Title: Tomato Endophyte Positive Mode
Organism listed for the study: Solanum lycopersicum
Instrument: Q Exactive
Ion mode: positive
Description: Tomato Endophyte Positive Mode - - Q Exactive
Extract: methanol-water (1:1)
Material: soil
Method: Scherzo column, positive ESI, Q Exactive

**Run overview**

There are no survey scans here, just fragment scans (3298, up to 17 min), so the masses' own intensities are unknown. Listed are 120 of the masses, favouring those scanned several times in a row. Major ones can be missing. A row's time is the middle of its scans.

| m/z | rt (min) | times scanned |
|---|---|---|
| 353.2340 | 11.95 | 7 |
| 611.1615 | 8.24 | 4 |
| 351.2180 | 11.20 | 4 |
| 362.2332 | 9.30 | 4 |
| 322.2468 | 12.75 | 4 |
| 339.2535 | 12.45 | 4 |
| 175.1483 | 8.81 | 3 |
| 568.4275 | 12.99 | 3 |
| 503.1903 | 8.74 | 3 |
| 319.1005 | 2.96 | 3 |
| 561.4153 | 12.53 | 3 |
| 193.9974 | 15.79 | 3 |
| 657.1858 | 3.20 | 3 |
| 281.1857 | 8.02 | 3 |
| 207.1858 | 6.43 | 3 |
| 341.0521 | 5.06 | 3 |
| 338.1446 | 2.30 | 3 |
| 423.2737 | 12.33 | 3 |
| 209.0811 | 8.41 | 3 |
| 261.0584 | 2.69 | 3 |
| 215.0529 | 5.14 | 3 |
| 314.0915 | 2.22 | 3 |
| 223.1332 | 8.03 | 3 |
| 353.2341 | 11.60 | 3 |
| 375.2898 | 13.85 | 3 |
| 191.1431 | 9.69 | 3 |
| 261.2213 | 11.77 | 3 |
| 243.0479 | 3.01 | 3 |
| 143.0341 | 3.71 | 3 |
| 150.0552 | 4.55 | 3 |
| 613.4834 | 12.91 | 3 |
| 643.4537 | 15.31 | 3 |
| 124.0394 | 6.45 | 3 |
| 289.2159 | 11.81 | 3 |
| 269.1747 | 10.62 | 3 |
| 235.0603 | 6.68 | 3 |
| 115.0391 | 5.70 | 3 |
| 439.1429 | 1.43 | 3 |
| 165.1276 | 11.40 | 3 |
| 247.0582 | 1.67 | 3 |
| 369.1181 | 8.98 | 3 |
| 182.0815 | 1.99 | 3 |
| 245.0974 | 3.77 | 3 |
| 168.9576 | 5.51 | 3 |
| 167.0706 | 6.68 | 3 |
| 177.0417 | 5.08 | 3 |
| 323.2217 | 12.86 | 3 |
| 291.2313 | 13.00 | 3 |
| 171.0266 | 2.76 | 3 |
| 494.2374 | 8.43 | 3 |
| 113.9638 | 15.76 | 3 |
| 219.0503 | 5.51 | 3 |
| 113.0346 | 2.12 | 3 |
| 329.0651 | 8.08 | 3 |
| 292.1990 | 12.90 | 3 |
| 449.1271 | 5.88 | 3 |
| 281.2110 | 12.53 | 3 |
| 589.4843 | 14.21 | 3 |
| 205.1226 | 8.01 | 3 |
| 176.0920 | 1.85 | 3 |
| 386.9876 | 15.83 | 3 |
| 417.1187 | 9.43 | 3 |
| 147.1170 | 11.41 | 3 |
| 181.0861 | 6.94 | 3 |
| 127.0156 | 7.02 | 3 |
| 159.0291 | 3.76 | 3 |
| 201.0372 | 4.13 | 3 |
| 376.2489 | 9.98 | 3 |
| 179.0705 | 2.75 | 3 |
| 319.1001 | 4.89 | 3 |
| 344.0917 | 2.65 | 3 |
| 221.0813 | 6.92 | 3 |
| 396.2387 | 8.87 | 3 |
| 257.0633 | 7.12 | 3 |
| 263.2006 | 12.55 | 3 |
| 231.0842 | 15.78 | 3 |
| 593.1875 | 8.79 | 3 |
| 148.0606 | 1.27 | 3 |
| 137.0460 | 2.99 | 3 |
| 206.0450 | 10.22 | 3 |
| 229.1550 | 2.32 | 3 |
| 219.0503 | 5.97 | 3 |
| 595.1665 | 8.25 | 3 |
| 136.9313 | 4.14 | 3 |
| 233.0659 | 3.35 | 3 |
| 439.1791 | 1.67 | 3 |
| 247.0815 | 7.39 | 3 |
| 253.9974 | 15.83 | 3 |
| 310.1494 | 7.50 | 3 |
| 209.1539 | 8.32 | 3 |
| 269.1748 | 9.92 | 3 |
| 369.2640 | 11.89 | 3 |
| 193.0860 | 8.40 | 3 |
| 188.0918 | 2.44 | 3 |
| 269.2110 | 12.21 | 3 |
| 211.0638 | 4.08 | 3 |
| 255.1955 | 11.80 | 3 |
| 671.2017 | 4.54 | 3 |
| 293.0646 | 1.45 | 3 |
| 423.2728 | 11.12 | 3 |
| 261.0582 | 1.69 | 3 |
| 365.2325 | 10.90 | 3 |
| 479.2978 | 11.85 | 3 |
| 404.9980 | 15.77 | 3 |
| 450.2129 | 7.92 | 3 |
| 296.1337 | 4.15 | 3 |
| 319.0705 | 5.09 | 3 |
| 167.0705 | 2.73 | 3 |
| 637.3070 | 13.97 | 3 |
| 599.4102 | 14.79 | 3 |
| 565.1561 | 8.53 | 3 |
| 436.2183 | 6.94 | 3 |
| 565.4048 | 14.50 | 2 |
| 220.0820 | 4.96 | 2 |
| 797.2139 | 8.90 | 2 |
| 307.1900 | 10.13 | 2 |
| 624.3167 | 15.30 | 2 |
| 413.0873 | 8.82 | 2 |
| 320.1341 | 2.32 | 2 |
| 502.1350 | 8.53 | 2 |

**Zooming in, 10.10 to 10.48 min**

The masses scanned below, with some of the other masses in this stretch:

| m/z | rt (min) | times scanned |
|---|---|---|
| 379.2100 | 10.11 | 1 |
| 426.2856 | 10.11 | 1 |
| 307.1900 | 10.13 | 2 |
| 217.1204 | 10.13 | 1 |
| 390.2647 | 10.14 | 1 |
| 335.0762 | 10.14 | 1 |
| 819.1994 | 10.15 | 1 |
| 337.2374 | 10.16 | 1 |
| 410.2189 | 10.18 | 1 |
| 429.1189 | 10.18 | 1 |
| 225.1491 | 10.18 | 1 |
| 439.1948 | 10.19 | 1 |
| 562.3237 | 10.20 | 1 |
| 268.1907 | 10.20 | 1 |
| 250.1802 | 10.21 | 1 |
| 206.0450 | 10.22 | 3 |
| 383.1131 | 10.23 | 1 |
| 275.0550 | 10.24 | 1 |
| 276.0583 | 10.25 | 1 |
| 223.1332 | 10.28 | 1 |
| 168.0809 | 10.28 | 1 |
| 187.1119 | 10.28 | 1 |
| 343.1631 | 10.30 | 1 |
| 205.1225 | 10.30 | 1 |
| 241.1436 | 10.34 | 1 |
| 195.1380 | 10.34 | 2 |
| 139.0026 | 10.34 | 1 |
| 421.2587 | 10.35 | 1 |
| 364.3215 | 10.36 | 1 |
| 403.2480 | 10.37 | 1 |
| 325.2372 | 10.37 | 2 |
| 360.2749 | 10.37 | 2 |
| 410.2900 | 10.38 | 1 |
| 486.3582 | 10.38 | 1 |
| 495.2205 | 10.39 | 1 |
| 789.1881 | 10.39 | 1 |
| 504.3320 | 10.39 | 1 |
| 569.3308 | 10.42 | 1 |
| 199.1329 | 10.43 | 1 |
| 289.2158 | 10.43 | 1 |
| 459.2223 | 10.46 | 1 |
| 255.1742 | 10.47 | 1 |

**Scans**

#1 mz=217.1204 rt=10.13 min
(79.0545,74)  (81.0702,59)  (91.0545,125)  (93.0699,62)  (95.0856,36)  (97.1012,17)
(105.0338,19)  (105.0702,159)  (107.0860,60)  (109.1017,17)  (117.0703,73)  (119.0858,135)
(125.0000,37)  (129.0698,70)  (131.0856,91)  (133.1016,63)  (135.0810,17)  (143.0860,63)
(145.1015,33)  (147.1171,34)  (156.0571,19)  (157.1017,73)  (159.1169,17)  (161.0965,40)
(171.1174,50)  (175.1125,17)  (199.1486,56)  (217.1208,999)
Best ion formula, uncertain: C12H18NaO2+. This ion alone may not settle the call.
Peak assignments:
  79.0545 C6H7+
  81.0702 C6H9+
  91.0545 C7H7+
  93.0699 C7H9+
  95.0856 C7H11+
  97.1012 C7H13+
  105.0338 C7H5O+
  105.0702 C8H9+
  107.0860 C8H11+
  109.1017 C8H13+
  117.0703 C9H9+
  119.0858 C9H11+ (C3H7NaO2 lost)
  129.0698 C10H9+
  131.0856 C10H11+
  133.1016 C10H13+ (C2H5NaO2 lost)
  135.0810 C9H11O+ (C3H7NaO lost)
  143.0860 C11H11+
  145.1015 C11H13+
  147.1171 C11H15+ (CH3NaO2 lost)
  157.1017 C12H13+
  159.1169 C12H15+
  161.0965 C11H13O+
  175.1125 C12H15O+
  217.1208 precursor

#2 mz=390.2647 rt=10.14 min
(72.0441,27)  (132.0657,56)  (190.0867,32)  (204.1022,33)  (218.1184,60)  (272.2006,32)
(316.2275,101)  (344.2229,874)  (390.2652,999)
Best ion formula, uncertain: C23H36NO4+.
Peak assignments:
  132.0657 C5H10NO3+
  218.1184 C13H16NO2+
  316.2275 C20H30NO2+ (C3H6O2 lost)
  344.2229 C21H30NO3+ (C2H6O lost)
  390.2652 precursor

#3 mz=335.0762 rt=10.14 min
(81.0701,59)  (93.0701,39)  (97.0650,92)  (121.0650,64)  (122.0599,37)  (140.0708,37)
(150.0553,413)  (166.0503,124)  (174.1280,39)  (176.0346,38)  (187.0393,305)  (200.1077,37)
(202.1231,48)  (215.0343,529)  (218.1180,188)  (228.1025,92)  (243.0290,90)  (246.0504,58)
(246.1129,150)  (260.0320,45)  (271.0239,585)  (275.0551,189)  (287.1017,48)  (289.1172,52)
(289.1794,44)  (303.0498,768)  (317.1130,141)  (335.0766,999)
Ion C16H15O8+, likely [M+H]+ of C16H14O8; structure open.
Peak assignments:
  81.0701 C6H9+
  93.0701 C7H9+
  97.0650 C6H9O+
  121.0650 C8H9O+
  187.0393 C11H7O3+
  215.0343 C12H7O4+
  243.0290 C13H7O5+ (C3H8O3 lost)
  275.0551 C14H11O6+ (C2H4O2 lost)
  303.0498 C15H11O7+ (CH4O lost)
  335.0766 precursor

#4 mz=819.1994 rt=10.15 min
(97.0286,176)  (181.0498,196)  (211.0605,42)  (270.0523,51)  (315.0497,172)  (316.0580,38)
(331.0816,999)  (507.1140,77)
Ion C37H39O21+, likely [M+H]+ of C37H38O21; structure open.
Peak assignments:
  97.0286 C5H5O2+
  181.0498 C9H9O4+
  211.0605 C10H11O5+
  315.0497 C16H11O7+
  331.0816 C17H15O7+
  507.1140 C23H23O13+

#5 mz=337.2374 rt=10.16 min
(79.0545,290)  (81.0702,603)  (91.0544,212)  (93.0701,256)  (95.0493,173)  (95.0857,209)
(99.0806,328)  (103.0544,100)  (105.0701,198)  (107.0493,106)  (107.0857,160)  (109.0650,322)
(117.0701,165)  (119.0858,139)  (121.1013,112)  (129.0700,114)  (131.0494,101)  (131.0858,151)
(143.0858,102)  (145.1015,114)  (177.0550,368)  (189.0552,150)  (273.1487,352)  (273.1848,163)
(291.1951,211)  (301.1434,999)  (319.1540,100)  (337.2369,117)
Composition C20H33O4+; not identified further.
Peak assignments:
  79.0545 C6H7+
  81.0702 C6H9+
  91.0544 C7H7+
  93.0701 C7H9+
  95.0493 C6H7O+
  95.0857 C7H11+
  99.0806 C6H11O+
  103.0544 C8H7+
  105.0701 C8H9+
  107.0493 C7H7O+
  107.0857 C8H11+
  109.0650 C7H9O+
  117.0701 C9H9+
  119.0858 C9H11+
  121.1013 C9H13+
  129.0700 C10H9+
  131.0494 C9H7O+
  131.0858 C10H11+
  143.0858 C11H11+
  145.1015 C11H13+
  177.0550 C10H9O3+
  273.1848 C18H25O2+
  291.1951 C18H27O3+ (C2H6O lost)
  337.2369 precursor

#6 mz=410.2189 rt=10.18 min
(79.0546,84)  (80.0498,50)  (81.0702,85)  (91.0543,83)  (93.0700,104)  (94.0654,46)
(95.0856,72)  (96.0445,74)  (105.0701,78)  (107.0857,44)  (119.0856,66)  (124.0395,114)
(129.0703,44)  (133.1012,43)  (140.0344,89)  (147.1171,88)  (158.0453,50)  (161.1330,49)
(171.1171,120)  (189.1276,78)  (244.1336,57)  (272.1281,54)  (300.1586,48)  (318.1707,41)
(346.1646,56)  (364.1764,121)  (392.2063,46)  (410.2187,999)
Precursor loses C2H6O to 364.1764. Candidate ion formulas, none certain: C21H32NO7+ 0.59. If right, neutral C21H31NO7, [M+H]+. If C21H32NO7+: fragments: 392.2063 C21H30NO6+, 364.1764 C19H26NO6+, 346.1646 C19H24NO5+, 318.1707 C18H24NO4+, 300.1586 C18H22NO3+, 244.1336 C15H18NO2+, 189.1276 C13H17O+, 171.1171 C13H15+, 161.1330 C12H17+, 158.0453 C6H8NO4+, 147.1171 C11H15+, 140.0344 C6H6NO3+, 133.1012 C10H13+, 129.0703 C10H9+, 124.0395 C6H6NO2+, 119.0856 C9H11+, 107.0857 C8H11+, 105.0701 C8H9+, 96.0445 C5H6NO+, 95.0856 C7H11+, 94.0654 C6H8N+, 93.0700 C7H9+, 91.0543 C7H7+, 81.0702 C6H9+, 80.0498 C5H6N+, 79.0546 C6H7+. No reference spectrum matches.

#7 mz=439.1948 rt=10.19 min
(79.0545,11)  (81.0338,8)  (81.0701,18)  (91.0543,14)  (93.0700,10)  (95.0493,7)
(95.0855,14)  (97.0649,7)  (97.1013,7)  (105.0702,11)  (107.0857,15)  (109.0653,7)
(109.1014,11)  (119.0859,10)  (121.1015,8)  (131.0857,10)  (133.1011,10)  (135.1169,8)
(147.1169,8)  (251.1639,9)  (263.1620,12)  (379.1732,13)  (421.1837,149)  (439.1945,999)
Ion C20H32NaO9+, likely [M+Na]+ of C20H32O9; structure open.
Peak assignments:
  79.0545 C6H7+
  81.0338 C5H5O+
  81.0701 C6H9+
  91.0543 C7H7+
  93.0700 C7H9+
  95.0493 C6H7O+
  95.0855 C7H11+
  97.0649 C6H9O+
  97.1013 C7H13+
  105.0702 C8H9+
  107.0857 C8H11+
  109.0653 C7H9O+
  109.1014 C8H13+
  119.0859 C9H11+
  121.1015 C9H13+
  131.0857 C10H11+
  133.1011 C10H13+
  135.1169 C10H15+
  147.1169 C11H15+
  251.1639 C15H23O3+
  263.1620 C14H24NaO3+
  379.1732 C18H28NaO7+ (C2H4O2 lost)
  421.1837 C20H30NaO8+ (H2O lost)
  439.1945 precursor

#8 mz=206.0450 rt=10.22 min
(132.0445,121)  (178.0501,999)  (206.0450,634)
Tentatively xanthurenic acid, O=C(O)c1cc(O)c2cccc(O)c2n1 (C10H7NO4, [M+H]+). Class: Quinolines and derivatives.
Peak assignments:
  132.0445 C8H6NO+ (C2H2O3 lost)
  178.0501 C9H8NO3+ (CO lost)
  206.0450 precursor
Possible structures for C10H7NO4 [M+H]+ (probability):
  xanthurenic acid, O=C(O)c1cc(O)c2cccc(O)c2n1 0.65
  6-hydroxykynurenic acid, O=C(O)c1cc(=O)c2cc(O)ccc2[nH]1 0.04
  (8-hydroxy-4-oxo-1H-quinolin-2-yl) formate, O=COc1cc(=O)c2cccc(O)c2[nH]1 0.03
  not listed 0.28

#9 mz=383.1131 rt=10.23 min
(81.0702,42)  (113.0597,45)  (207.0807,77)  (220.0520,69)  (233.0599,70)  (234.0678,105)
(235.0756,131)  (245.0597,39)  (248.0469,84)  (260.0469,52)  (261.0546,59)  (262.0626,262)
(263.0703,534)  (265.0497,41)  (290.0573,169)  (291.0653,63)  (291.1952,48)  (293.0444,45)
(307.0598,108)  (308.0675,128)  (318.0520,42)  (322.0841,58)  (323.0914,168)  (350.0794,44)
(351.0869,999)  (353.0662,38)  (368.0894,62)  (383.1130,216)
Composition C21H19O7+; not identified further.
Peak assignments:
  81.0702 C6H9+
  113.0597 C6H9O2+
  207.0807 C15H11O+
  233.0599 C16H9O2+
  234.0678 C16H10O2+•
  235.0756 C16H11O2+
  261.0546 C17H9O3+
  262.0626 C17H10O3+•
  263.0703 C17H11O3+
  265.0497 C16H9O4+
  290.0573 C18H10O4+•
  291.0653 C18H11O4+ (C3H8O3 lost)
  293.0444 C17H9O5+ (C4H10O2 lost)
  307.0598 C18H11O5+ (C3H8O2 lost)
  308.0675 C18H12O5+•
  323.0914 C19H15O5+ (C2H4O2 lost)
  351.0869 C20H15O6+ (CH4O lost)
  383.1130 precursor

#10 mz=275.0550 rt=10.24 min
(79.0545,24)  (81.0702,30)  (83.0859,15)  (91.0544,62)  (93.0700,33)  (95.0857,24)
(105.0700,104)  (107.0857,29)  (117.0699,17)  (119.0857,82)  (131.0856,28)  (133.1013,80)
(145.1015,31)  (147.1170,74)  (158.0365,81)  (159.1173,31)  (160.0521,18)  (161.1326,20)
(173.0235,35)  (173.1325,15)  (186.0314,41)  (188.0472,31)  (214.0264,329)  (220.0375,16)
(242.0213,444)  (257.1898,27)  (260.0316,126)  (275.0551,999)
Ion C14H11O6+, likely [M+H]+ of C14H10O6; structure open.
Peak assignments:
  79.0545 C6H7+
  91.0544 C7H7+
  158.0365 C10H6O2+•
  260.0316 C13H8O6+•
  275.0551 precursor

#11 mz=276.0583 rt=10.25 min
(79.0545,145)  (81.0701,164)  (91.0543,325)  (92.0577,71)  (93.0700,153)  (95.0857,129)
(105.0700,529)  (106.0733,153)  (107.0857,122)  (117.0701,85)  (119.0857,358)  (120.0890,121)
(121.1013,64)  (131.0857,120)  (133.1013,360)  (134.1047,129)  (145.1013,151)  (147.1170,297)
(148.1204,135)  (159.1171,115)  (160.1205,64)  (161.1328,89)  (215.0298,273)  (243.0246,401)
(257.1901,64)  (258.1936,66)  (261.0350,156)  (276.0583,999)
Best ion formula, uncertain: C14H11O6+. What was isolated is the M+1 isotope of that ion.

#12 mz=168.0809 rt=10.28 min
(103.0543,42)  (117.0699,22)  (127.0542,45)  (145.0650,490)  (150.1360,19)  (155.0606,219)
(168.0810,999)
Best ion formula, uncertain: C12H10N+. This ion alone may not settle the call.

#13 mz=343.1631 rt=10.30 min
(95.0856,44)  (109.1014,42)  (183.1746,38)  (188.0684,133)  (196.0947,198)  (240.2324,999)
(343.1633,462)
Ion C17H24N2NaO4+, likely [M+Na]+ of C17H24N2O4; structure open. Some main peaks are unassigned, so the spectrum may be mixed.

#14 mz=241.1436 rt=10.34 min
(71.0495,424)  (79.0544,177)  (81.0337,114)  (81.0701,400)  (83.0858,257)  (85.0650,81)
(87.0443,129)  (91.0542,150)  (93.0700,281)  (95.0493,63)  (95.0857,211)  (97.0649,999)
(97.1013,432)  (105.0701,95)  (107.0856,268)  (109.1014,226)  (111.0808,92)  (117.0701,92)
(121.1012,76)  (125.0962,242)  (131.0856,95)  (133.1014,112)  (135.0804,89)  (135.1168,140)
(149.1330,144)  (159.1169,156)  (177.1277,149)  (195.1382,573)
A weak lead: FA 13:3;O2, C13H20O4, [M+H]+.
Peak assignments:
  71.0495 C4H7O+
  79.0544 C6H7+
  81.0337 C5H5O+
  81.0701 C6H9+
  83.0858 C6H11+
  85.0650 C5H9O+
  87.0443 C4H7O2+
  91.0542 C7H7+
  93.0700 C7H9+
  95.0493 C6H7O+
  95.0857 C7H11+
  97.0649 C6H9O+
  97.1013 C7H13+
  105.0701 C8H9+
  107.0856 C8H11+
  109.1014 C8H13+
  111.0808 C7H11O+
  117.0701 C9H9+
  121.1012 C9H13+
  125.0962 C8H13O+
  131.0856 C10H11+
  133.1014 C10H13+
  135.0804 C9H11O+
  135.1168 C10H15+
  149.1330 C11H17+ (C2H4O4 lost)
  159.1169 C12H15+
  177.1277 C12H17O+ (CH2O2 + H2O lost)
  195.1382 C12H19O2+ (CH2O2 lost)

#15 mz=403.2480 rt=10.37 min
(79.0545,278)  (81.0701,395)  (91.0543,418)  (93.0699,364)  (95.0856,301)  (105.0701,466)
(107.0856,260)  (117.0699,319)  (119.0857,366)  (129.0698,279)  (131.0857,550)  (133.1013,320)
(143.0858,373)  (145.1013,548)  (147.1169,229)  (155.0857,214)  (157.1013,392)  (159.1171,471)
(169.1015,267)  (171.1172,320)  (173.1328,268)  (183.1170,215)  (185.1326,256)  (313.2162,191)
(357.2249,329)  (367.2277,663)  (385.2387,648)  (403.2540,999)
Composition C24H35O5+; not identified further.
Peak assignments:
  79.0545 C6H7+
  81.0701 C6H9+
  91.0543 C7H7+
  93.0699 C7H9+
  95.0856 C7H11+
  105.0701 C8H9+
  107.0856 C8H11+
  117.0699 C9H9+
  119.0857 C9H11+
  129.0698 C10H9+
  131.0857 C10H11+
  133.1013 C10H13+
  143.0858 C11H11+
  145.1013 C11H13+
  147.1169 C11H15+
  155.0857 C12H11+
  157.1013 C12H13+
  159.1171 C12H15+
  169.1015 C13H13+
  171.1172 C13H15+
  173.1328 C13H17+
  183.1170 C14H15+
  185.1326 C14H17+
  313.2162 C21H29O2+ (C3H6O3 lost)
  367.2277 C24H31O3+ (2 H2O lost)
  385.2387 C24H33O4+ (H2O lost)

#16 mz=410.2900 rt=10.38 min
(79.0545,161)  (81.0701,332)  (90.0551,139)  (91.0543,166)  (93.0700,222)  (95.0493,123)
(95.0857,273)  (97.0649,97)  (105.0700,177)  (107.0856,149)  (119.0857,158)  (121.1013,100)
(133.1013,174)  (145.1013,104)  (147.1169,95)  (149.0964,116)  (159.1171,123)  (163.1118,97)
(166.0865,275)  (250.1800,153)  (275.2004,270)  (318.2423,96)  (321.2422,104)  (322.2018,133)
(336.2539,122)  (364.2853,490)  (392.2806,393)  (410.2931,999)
Composition C23H40NO5+; not identified further.
Peak assignments:
  79.0545 C6H7+
  81.0701 C6H9+
  90.0551 C3H8NO2+
  91.0543 C7H7+
  93.0700 C7H9+
  95.0493 C6H7O+
  95.0857 C7H11+
  97.0649 C6H9O+
  105.0700 C8H9+
  107.0856 C8H11+
  119.0857 C9H11+
  121.1013 C9H13+
  133.1013 C10H13+
  145.1013 C11H13+
  147.1169 C11H15+
  149.0964 C10H13O+
  159.1171 C12H15+
  163.1118 C11H15O+
  166.0865 C9H12NO2+
  250.1800 C15H24NO2+
  275.2004 C18H27O2+
  318.2423 C20H32NO2+ (C3H8O3 lost)
  321.2422 C20H33O3+ (C3H7NO2 lost)
  322.2018 C18H28NO4+ (C5H12O lost)
  336.2539 C20H34NO3+ (C3H6O2 lost)
  364.2853 C22H38NO3+ (CH2O2 lost)
  392.2806 C23H38NO4+ (H2O lost)
  410.2931 precursor

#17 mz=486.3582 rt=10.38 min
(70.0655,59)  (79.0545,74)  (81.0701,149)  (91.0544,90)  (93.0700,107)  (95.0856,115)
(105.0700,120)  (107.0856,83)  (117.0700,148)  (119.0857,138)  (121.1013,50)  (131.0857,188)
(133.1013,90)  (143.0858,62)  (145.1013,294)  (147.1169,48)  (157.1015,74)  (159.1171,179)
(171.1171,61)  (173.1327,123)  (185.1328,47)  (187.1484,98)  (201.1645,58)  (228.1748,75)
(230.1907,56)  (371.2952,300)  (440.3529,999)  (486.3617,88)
Composition C30H48NO4+; not identified further.
Peak assignments:
  70.0655 C4H8N+
  79.0545 C6H7+
  81.0701 C6H9+
  91.0544 C7H7+
  93.0700 C7H9+
  95.0856 C7H11+
  105.0700 C8H9+
  107.0856 C8H11+
  117.0700 C9H9+
  119.0857 C9H11+
  121.1013 C9H13+
  131.0857 C10H11+
  133.1013 C10H13+
  143.0858 C11H11+
  145.1013 C11H13+
  147.1169 C11H15+
  157.1015 C12H13+
  159.1171 C12H15+
  171.1171 C13H15+
  173.1327 C13H17+
  185.1328 C14H17+
  187.1484 C14H19+
  201.1645 C15H21+
  228.1748 C16H22N+
  230.1907 C16H24N+
  371.2952 C25H39O2+
  440.3529 C29H46NO2+ (CH2O2 lost)
  486.3617 precursor

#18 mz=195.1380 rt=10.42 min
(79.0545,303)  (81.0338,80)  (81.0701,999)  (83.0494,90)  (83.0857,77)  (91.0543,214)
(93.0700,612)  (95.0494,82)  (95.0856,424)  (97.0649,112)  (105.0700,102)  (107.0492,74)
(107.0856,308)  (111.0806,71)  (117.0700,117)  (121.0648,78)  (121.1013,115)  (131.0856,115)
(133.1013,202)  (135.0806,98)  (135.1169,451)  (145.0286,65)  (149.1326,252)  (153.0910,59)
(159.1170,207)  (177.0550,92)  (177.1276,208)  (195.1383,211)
Composition C12H19O2+; not identified further.
Peak assignments:
  79.0545 C6H7+
  81.0338 C5H5O+
  81.0701 C6H9+
  83.0494 C5H7O+
  83.0857 C6H11+
  91.0543 C7H7+
  93.0700 C7H9+
  95.0494 C6H7O+
  95.0856 C7H11+
  97.0649 C6H9O+ (C6H10O lost)
  105.0700 C8H9+ (C4H10O2 lost)
  107.0492 C7H7O+ (C5H12O lost)
  107.0856 C8H11+ (C4H8O2 lost)
  111.0806 C7H11O+ (C5H8O lost)
  117.0700 C9H9+
  121.0648 C8H9O+ (C4H10O lost)
  121.1013 C9H13+ (C3H6O2 lost)
  131.0856 C10H11+
  133.1013 C10H13+ (C2H6O2 lost)
  135.0806 C9H11O+ (C3H8O lost)
  135.1169 C10H15+ (C2H4O2 lost)
  149.1326 C11H17+ (CH2O2 lost)
  153.0910 C9H13O2+ (C3H6 lost)
  159.1170 C12H15+ (2 H2O lost)
  177.1276 C12H17O+ (H2O lost)
  195.1383 precursor

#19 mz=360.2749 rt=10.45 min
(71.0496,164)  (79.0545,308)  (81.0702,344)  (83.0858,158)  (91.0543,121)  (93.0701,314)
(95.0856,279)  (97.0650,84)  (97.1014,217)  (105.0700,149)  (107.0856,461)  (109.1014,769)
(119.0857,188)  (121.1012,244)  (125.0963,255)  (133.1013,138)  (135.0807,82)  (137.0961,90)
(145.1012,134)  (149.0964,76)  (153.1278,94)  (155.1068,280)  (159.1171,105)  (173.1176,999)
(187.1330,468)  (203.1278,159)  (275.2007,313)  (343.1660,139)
Ion C19H38NO5+, likely [M+NH4]+ of C19H34O5; structure open. Class: Fatty Acyls.
Peak assignments:
  71.0496 C4H7O+
  79.0545 C6H7+
  81.0702 C6H9+
  83.0858 C6H11+
  91.0543 C7H7+
  93.0701 C7H9+
  95.0856 C7H11+
  97.0650 C6H9O+
  97.1014 C7H13+
  105.0700 C8H9+
  107.0856 C8H11+
  109.1014 C8H13+
  119.0857 C9H11+
  121.1012 C9H13+
  125.0963 C8H13O+
  133.1013 C10H13+
  135.0807 C9H11O+
  137.0961 C9H13O+
  145.1012 C11H13+
  149.0964 C10H13O+
  153.1278 C10H17O+
  155.1068 C9H15O2+
  159.1171 C12H15+
  173.1176 C9H17O3+
  187.1330 C10H19O3+
  203.1278 C10H19O4+
  275.2007 C18H27O2+

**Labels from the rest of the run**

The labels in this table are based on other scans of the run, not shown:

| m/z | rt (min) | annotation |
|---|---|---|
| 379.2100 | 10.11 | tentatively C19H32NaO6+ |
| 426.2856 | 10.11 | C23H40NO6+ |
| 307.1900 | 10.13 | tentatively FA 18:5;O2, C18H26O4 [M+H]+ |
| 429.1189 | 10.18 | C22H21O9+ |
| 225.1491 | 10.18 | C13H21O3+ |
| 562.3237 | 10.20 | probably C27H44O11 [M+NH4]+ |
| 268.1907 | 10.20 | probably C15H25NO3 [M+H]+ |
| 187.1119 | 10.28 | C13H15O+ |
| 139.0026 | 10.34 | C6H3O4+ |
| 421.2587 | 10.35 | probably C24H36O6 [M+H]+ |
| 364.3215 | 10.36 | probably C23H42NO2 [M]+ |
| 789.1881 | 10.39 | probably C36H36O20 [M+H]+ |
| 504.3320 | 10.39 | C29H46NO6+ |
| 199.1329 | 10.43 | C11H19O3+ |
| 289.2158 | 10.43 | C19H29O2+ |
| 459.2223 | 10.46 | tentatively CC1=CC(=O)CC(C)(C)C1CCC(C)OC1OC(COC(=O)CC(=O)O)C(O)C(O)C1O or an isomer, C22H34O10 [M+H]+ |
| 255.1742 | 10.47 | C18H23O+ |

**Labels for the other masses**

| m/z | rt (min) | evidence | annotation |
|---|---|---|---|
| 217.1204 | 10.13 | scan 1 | tentatively C12H18NaO2+ |
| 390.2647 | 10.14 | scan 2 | tentatively C23H36NO4+ |
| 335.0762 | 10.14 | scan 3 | probably C16H14O8 [M+H]+ |
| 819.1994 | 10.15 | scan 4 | probably C37H38O21 [M+H]+ |
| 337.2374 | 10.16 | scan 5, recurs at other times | C20H33O4+ (perhaps background, or a peak's tail) |
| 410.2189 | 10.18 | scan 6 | unassigned |
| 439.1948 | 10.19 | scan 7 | probably C20H32O9 [M+Na]+ |
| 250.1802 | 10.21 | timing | probably [M+H-H2O]+ of the molecule that gives 268.1907 (C15H25NO3) |
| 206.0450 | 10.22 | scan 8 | tentatively xanthurenic acid, C10H7NO4 [M+H]+ |
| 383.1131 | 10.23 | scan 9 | C21H19O7+ |
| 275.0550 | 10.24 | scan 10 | probably C14H10O6 [M+H]+ |
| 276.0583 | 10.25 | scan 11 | perhaps an isotope peak of C14H11O6+ |
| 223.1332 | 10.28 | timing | probably [M+H-H2O]+ of the molecule that gives 241.1436 (tentatively FA 13:3;O2) |
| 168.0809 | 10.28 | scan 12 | tentatively C12H10N+ |
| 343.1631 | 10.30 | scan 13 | probably C17H24N2O4 [M+Na]+ (the spectrum may be mixed) |
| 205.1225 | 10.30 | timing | probably [M+H-2H2O]+ of the molecule that gives 241.1436 (tentatively FA 13:3;O2) |
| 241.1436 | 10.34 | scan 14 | tentatively FA 13:3;O2, C13H20O4 [M+H]+ |
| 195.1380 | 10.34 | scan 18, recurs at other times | C12H19O2+ (perhaps background, or a peak's tail) |
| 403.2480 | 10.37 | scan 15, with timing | probably [M+H-H2O]+ of the molecule that gives 421.2587 (C24H36O6) |
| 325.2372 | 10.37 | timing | probably [M+H-H2O]+ of the molecule that gives 360.2749 (C19H34O5) |
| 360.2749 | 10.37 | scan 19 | probably C19H34O5 [M+NH4]+ |
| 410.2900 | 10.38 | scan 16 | C23H40NO5+ |
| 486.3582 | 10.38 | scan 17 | C30H48NO4+ |
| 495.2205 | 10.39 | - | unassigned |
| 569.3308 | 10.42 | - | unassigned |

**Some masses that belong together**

- At 10.20 min, 2 masses probably come from one molecule, C15H25NO3: 268.1907 [M+H]+ and 250.1802 [M+H-H2O]+.
- At 10.34 min, 3 masses probably come from one molecule, tentatively FA 13:3;O2 (C13H20O4): 241.1436 [M+H]+, 223.1332 [M+H-H2O]+ and 205.1225 [M+H-2H2O]+.
- At 10.35 min, 2 masses probably come from one molecule, C24H36O6: 421.2587 [M+H]+ and 403.2480 [M+H-H2O]+.
- At 10.37 min, 2 masses probably come from one molecule, C19H34O5: 360.2749 [M+NH4]+ and 325.2372 [M+H-H2O]+.